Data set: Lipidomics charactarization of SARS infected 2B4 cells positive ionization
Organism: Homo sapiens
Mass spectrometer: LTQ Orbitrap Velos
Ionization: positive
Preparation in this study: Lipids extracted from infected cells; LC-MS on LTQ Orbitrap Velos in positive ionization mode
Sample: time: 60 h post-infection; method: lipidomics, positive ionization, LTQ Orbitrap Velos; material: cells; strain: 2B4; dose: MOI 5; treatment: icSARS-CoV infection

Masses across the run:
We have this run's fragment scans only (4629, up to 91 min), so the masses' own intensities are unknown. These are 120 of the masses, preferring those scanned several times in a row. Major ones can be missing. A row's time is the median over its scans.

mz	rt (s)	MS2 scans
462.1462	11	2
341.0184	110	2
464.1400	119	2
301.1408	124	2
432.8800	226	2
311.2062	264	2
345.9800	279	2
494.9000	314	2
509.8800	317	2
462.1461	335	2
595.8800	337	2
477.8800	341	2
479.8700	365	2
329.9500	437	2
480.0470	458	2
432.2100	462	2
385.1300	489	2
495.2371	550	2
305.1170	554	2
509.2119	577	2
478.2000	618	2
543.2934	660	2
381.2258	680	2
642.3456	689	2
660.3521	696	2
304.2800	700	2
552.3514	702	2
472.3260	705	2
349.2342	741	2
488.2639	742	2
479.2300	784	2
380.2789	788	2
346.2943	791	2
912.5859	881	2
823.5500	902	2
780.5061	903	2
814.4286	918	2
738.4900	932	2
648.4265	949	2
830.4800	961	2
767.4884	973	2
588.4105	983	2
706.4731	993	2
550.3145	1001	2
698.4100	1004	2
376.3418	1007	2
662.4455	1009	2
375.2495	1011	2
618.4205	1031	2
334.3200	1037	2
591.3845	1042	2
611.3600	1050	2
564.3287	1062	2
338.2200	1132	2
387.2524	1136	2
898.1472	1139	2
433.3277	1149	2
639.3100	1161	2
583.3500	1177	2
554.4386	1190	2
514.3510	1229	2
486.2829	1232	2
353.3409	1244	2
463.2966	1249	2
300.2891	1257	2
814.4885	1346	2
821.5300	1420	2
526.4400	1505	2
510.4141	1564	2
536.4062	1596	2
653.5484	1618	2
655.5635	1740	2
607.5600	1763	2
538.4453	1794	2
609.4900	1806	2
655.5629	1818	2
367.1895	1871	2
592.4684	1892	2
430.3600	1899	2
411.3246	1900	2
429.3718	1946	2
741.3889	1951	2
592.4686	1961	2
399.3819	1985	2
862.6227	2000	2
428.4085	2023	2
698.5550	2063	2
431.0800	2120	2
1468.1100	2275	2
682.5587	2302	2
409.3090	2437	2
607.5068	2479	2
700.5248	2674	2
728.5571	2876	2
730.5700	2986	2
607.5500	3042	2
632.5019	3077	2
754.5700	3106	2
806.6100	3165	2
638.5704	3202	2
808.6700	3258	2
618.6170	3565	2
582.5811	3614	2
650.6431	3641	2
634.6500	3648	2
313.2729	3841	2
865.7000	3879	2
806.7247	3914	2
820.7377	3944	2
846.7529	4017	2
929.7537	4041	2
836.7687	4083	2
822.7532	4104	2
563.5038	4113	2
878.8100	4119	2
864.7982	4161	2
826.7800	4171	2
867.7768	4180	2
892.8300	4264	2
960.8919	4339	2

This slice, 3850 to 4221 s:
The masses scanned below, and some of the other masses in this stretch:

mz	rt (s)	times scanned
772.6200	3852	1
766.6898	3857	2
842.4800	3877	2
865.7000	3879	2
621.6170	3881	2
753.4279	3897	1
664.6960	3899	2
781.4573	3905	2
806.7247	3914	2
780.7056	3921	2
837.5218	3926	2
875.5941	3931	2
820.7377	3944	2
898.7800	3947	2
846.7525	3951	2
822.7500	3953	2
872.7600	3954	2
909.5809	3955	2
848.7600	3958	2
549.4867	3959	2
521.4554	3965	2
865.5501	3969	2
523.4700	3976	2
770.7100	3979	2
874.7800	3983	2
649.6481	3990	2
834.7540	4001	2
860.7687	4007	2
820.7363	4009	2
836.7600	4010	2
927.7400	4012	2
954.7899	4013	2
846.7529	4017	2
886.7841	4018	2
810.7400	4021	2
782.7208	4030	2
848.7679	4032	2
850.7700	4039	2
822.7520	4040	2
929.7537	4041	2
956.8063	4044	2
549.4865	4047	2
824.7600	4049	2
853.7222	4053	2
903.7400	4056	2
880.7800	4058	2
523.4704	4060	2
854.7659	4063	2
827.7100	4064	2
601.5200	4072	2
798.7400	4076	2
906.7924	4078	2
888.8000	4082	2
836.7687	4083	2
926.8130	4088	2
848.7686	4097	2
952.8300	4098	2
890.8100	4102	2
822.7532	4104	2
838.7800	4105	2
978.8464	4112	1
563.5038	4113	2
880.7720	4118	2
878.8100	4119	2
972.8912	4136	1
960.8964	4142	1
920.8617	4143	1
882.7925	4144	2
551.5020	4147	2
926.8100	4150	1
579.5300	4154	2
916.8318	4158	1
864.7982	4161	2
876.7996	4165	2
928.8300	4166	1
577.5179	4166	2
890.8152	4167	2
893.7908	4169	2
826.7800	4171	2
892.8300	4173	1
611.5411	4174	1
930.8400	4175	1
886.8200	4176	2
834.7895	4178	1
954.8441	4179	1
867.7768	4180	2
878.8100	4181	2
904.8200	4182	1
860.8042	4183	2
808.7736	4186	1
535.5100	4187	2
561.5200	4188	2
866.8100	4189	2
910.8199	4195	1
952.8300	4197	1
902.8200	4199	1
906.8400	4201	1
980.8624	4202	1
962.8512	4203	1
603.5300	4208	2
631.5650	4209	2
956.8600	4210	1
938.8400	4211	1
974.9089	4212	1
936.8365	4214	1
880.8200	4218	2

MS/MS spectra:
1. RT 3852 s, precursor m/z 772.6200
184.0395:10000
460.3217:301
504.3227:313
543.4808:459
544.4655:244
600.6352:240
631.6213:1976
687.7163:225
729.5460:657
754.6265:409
Tentatively the lipid PC 36:0 (C44H88NO8P, [M+H-H2O]+). Estimated probability 0.55.
Assigned peaks: 184.0395 C11H6NO2+

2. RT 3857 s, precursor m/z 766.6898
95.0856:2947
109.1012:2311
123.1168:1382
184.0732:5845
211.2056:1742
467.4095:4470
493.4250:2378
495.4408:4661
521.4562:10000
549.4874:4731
Lipid: TG 44:1 (C47H88O6, [M+NH4]+).
Assigned peaks: 95.0856 C7H11+; 109.1012 C8H13+; 123.1168 C9H15+; 211.2056 C14H27O+; 467.4095 C29H55O4+; 493.4250 C31H57O4+; 495.4408 C31H59O4+; 521.4562 C33H61O4+; 549.4874 C35H65O4+

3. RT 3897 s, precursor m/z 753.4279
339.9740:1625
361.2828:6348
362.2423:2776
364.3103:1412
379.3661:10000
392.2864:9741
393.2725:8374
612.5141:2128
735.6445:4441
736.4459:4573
Tentative formulas, best first: C40H62N2NaO10+, score 0.13. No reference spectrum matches.

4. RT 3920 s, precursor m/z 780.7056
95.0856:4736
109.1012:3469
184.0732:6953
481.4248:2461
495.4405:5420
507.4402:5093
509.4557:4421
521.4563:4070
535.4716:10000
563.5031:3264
triacylglycerol; TG 45:1; C48H90O6; [M+NH4]+.
Assigned peaks: 95.0856 C7H11+; 109.1012 C8H13+; 481.4248 C30H57O4+; 495.4405 C31H59O4+; 507.4402 C32H59O4+; 509.4557 C32H61O4+; 521.4563 C33H61O4+; 535.4716 C34H63O4+; 563.5031 C36H67O4+

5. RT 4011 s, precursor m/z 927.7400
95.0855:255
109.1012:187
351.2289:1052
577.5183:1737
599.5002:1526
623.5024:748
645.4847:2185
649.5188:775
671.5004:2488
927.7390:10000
Best ion formula, uncertain: C59H100NaO6+.
Assigned peaks: 95.0855 C7H11+; 109.1012 C8H13+; 351.2289 C22H32NaO2+; 671.5004 C43H68NaO4+; 927.7390 C59H100NaO6+ precursor

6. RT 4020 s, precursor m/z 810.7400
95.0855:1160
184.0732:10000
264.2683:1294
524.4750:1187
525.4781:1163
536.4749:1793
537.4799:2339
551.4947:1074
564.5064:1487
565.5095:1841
Fragments with one fitting formula: 95.0855 C7H11+. Formula: undetermined. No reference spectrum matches.

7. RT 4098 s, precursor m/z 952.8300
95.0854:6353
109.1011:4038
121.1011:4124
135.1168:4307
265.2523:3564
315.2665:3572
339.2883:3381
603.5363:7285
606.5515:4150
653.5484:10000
Composition C61H110NO6+; not identified further. Estimated probability 1.00. Class: Glycerolipids.
Assigned peaks: 95.0854 C7H11+; 109.1011 C8H13+; 121.1011 C9H13+; 135.1168 C10H15+; 265.2523 C18H33O+; 315.2665 C22H35O+; 339.2883 C21H39O3+; 653.5484 C43H73O4+

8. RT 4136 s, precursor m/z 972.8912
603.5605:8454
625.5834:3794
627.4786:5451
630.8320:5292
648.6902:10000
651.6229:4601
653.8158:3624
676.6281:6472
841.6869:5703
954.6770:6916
Best ion formula, uncertain: C62H118NO6+.

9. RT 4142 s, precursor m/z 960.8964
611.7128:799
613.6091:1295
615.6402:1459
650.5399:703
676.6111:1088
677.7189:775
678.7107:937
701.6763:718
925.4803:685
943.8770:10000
Best ion formula, uncertain: C61H118NO6+. This scan alone may not settle the call.

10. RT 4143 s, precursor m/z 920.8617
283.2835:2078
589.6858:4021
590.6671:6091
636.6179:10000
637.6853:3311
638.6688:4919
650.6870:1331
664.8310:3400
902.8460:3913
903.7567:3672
Best ion formula, uncertain: C58H114NO6+.

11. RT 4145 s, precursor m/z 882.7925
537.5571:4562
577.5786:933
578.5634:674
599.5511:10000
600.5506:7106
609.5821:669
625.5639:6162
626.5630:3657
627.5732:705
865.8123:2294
Best ion formula, uncertain: C57H104NO5+. This scan alone may not settle the call.

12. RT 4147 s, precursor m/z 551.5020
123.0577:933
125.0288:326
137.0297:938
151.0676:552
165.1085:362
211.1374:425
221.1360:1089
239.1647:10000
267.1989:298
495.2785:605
Composition C35H67O4+; not identified further. Estimated probability 0.98. Class: Glycerolipids. This scan alone may not settle the call.
Assigned peaks: 239.1647 C14H23O3+

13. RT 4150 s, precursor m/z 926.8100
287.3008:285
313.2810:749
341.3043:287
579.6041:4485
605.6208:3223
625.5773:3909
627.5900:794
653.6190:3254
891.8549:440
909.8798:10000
Composition C59H108NO6+; not identified further. This scan alone may not settle the call.

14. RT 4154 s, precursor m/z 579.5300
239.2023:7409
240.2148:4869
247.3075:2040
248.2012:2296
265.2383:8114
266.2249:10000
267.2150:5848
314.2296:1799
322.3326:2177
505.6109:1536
Best ion formula, uncertain: C37H71O4+. This scan alone may not settle the call.

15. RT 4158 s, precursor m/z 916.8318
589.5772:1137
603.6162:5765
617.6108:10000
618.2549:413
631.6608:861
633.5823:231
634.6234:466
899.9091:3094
Composition C58H110NO6+; not identified further. Estimated probability 0.94. Class: Glycerolipids. This scan alone may not settle the call.

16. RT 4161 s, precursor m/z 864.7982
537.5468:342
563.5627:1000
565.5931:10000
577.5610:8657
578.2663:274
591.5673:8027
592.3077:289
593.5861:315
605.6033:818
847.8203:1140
Best ion formula, uncertain: C54H106NO6+.

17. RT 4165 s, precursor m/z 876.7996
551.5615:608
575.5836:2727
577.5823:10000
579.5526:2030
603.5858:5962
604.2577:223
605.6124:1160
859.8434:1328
Composition C55H106NO6+; not identified further. This scan alone may not settle the call.

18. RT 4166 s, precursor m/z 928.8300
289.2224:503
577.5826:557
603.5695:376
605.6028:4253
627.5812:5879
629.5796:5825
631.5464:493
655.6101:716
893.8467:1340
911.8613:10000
Composition C59H110NO6+; not identified further. This scan alone may not settle the call.

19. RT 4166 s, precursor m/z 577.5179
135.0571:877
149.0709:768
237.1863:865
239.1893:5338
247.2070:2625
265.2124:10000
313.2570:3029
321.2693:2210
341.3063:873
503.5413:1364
Best ion formula, uncertain: C37H69O4+. Some main peaks are unassigned, so the spectrum may be mixed.

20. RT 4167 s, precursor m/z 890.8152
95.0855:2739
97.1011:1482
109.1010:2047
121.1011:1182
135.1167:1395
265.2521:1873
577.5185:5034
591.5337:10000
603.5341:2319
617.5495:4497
triacylglycerol; TG 53:2; C56H104O6; [M+NH4]+.
Assigned peaks: 95.0855 C7H11+; 97.1011 C7H13+; 109.1010 C8H13+; 121.1011 C9H13+; 135.1167 C10H15+; 265.2521 C18H33O+; 577.5185 C37H69O4+; 591.5337 C38H71O4+; 603.5341 C39H71O4+; 617.5495 C40H73O4+

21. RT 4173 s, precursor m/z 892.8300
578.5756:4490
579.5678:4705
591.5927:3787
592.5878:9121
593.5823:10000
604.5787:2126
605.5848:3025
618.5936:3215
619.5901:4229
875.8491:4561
Best ion formula, uncertain: C56H110NO6+. This scan alone may not settle the call.

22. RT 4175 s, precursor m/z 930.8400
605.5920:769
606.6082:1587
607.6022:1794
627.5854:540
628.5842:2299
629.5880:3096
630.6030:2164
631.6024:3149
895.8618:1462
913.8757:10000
Best ion formula, uncertain: C59H110NO6+. What was isolated is the M+2 isotope of that ion. Estimated probability 0.79.

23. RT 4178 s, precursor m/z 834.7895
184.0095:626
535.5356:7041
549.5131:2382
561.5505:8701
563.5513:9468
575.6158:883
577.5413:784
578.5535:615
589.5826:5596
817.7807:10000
Best ion formula, uncertain: C53H104NO5+.

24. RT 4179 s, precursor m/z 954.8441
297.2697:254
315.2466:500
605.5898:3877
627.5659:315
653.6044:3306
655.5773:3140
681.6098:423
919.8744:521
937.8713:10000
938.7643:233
Best ion formula, uncertain: C61H112NO6+.

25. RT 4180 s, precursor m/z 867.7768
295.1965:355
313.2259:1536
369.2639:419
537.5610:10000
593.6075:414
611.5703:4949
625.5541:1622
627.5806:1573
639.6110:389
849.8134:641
Likely formula C57H102O5 ([M+H]+, ion C57H103O5+). This scan alone may not settle the call. Estimated probability 0.70.
Assigned peaks: 369.2639 C21H37O5+; 537.5610 C36H73O2+; 625.5541 C42H73O3+

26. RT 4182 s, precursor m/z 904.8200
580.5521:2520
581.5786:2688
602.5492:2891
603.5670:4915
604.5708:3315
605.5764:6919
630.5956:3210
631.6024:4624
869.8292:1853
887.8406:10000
Best ion formula, uncertain: C57H108NO6+. What was isolated is the M+2 isotope of that ion.

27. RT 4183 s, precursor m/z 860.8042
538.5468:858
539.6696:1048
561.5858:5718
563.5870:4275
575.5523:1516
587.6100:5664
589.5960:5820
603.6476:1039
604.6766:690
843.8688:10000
Best ion formula, uncertain: C55H106NO5+. This scan alone may not settle the call.

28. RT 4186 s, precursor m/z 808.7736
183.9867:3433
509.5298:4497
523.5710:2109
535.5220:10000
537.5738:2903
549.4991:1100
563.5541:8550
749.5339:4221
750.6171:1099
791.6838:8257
Composition C51H102NO5+; not identified further. This scan alone may not settle the call. Some main peaks are unassigned, so the spectrum may be mixed.

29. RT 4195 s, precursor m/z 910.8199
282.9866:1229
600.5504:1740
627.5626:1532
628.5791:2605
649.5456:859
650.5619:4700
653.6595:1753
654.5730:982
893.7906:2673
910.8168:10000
Best ion formula, uncertain: C59H108NO5+. This scan alone may not settle the call.

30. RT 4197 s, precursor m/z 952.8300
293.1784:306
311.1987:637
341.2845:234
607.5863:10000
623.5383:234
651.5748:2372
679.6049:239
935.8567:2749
Best ion formula, uncertain: C61H110NO6+.

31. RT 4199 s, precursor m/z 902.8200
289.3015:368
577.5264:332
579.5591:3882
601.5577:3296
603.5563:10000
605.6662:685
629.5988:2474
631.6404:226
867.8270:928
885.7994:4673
Best ion formula, uncertain: C57H108NO6+. Estimated probability 0.84.
Assigned peaks: 603.5563 C36H75O6+

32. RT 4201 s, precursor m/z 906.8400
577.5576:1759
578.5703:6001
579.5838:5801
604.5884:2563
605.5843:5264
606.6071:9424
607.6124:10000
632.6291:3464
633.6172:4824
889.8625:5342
Best ion formula, uncertain: C57H110NO6+. What was isolated is the M+2 isotope of that ion.

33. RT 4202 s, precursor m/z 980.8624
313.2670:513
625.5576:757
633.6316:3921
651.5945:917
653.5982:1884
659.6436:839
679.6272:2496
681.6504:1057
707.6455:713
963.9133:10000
Best ion formula, uncertain: C63H114NO6+. This scan alone may not settle the call. Some main peaks are unassigned, so the spectrum may be mixed.

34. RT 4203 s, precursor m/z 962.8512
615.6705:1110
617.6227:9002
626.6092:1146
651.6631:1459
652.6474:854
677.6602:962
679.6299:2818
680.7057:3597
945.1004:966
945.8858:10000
Best ion formula, uncertain: C63H112NO5+. This ion alone may not settle the call. Estimated probability 0.73.
Assigned peaks: 617.6227 C42H81O2+; 626.6092 C39H80NO4+; 651.6631 C43H87O3+; 677.6602 C48H85O+; 680.7057 C48H90N+

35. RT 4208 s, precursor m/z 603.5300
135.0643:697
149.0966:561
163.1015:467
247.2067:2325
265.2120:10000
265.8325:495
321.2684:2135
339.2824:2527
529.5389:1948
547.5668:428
Best ion formula, uncertain: C39H71O4+. This scan alone may not settle the call. Some main peaks are unassigned, so the spectrum may be mixed.

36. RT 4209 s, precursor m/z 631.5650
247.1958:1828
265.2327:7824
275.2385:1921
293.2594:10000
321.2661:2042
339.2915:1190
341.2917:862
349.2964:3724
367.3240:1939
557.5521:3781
Best ion formula, uncertain: C41H75O4+. Some main peaks are unassigned, so the spectrum may be mixed.

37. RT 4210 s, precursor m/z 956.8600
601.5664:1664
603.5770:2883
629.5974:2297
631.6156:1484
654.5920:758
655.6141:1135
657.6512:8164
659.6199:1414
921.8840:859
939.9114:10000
Best ion formula, uncertain: C61H114NO6+.

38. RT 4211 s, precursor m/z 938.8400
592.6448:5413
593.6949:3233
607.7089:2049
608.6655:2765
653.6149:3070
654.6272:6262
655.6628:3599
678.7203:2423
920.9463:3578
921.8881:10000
Best ion formula, uncertain: C61H110NO5+. What was isolated is the M+2 isotope of that ion.

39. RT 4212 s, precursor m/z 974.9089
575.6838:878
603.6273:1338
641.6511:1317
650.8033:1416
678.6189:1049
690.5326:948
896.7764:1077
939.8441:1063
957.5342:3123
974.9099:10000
Best ion formula, uncertain: C62H120NO6+.

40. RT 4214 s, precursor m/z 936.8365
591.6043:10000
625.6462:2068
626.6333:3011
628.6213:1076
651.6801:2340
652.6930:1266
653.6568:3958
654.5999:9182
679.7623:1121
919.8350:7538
Best ion formula, uncertain: C61H110NO5+. Estimated probability 0.55.
Assigned peaks: 591.6043 C40H79O2+; 625.6462 C41H85O3+; 626.6333 C44H82O+•; 628.6213 C39H82NO4+; 651.6801 C47H87+; 652.6930 C43H90NO2+; 653.6568 C46H85O+; 654.5999 C40H80NO5+; 919.8350 C61H109NO4+•

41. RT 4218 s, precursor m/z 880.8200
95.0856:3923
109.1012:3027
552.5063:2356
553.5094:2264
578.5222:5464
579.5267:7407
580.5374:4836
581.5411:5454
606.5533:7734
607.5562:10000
Best ion formula, uncertain: C55H108NO6+. What was isolated is the M+2 isotope of that ion.

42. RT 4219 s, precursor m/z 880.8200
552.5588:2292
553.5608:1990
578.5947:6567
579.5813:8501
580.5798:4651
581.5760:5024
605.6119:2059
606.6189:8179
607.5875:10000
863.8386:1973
Best ion formula, uncertain: C55H108NO6+. What was isolated is the M+2 isotope of that ion. Estimated probability 0.64.

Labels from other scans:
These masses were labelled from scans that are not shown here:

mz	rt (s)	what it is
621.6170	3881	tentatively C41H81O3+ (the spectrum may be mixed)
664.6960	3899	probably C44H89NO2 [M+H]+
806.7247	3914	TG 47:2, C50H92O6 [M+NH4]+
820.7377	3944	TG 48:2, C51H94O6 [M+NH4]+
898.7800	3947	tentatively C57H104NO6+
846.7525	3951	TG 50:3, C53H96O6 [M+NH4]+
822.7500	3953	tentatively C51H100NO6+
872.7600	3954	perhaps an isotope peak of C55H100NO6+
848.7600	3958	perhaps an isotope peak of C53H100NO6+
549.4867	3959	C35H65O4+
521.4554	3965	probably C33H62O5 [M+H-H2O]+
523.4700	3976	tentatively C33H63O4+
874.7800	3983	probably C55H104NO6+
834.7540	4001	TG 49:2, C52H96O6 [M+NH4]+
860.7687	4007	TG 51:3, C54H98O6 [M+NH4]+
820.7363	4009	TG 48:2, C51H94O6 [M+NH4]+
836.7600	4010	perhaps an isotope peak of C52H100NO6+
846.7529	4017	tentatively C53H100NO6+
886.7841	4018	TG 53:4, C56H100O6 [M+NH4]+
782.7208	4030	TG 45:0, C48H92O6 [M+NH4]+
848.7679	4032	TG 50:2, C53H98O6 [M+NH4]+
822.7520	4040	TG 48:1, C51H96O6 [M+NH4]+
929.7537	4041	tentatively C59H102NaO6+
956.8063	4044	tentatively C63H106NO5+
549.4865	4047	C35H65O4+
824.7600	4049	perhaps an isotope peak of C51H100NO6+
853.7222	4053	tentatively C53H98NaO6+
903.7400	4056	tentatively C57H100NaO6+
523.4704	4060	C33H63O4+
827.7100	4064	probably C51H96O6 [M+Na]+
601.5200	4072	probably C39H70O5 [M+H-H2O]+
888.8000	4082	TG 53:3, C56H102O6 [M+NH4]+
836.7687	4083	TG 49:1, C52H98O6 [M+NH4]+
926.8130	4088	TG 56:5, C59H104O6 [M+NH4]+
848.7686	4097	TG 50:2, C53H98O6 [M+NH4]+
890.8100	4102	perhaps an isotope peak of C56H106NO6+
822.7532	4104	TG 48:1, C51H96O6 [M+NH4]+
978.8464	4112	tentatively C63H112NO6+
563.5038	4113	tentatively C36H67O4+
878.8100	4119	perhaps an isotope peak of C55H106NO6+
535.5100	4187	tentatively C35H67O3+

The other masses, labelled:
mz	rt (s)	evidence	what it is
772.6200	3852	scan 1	tentatively PC 36:0, C44H88NO8P [M+H-H2O]+
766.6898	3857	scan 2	TG 44:1, C47H88O6 [M+NH4]+
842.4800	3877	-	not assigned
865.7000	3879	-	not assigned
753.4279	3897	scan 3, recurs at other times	not assigned (perhaps background, or a peak's tail)
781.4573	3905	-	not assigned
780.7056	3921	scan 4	TG 45:1, C48H90O6 [M+NH4]+
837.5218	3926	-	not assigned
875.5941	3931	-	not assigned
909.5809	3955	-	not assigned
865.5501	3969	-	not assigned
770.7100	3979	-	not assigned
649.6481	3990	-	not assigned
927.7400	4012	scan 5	tentatively C59H100NaO6+
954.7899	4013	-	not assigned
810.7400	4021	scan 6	not assigned
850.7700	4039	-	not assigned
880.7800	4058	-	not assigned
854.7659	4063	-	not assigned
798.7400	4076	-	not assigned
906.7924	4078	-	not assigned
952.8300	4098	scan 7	C61H110NO6+
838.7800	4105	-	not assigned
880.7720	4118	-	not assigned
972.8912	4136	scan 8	tentatively C62H118NO6+
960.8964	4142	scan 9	tentatively C61H118NO6+
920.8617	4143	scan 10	tentatively C58H114NO6+
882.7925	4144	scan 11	tentatively C57H104NO5+
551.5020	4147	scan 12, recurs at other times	probably C35H67O4+ (perhaps background, or a peak's tail)
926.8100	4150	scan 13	probably C59H108NO6+
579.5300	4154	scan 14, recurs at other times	tentatively C37H71O4+ (perhaps background, or a peak's tail)
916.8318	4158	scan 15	probably C58H110NO6+
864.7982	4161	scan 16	tentatively C54H106NO6+
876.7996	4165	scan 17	probably C55H106NO6+
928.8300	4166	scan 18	probably C59H110NO6+
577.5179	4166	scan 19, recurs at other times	tentatively C37H69O4+ (the spectrum may be mixed) (perhaps background, or a peak's tail)
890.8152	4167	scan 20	TG 53:2, C56H104O6 [M+NH4]+
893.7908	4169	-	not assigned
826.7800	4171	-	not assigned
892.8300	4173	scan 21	tentatively C56H110NO6+
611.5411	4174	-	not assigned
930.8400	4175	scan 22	perhaps an isotope peak of C59H110NO6+
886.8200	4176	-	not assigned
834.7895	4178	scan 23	tentatively C53H104NO5+
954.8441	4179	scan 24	tentatively C61H112NO6+
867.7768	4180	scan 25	probably C57H102O5 [M+H]+
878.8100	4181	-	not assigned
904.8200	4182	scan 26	perhaps an isotope peak of C57H108NO6+
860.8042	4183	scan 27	tentatively C55H106NO5+
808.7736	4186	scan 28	probably C51H102NO5+ (the spectrum may be mixed)
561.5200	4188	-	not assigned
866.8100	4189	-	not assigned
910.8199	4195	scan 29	tentatively C59H108NO5+
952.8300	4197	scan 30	tentatively C61H110NO6+
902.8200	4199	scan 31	tentatively C57H108NO6+
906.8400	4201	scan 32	perhaps an isotope peak of C57H110NO6+
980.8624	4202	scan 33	tentatively C63H114NO6+ (the spectrum may be mixed)
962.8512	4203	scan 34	tentatively C63H112NO5+
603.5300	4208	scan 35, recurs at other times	tentatively C39H71O4+ (the spectrum may be mixed) (perhaps background, or a peak's tail)
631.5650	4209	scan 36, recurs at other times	tentatively C41H75O4+ (the spectrum may be mixed) (perhaps background, or a peak's tail)
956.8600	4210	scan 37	tentatively C61H114NO6+
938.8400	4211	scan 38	perhaps an isotope peak of C61H110NO5+
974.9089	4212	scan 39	tentatively C62H120NO6+
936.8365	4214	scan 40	tentatively C61H110NO5+
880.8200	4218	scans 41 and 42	perhaps an isotope peak of C55H108NO6+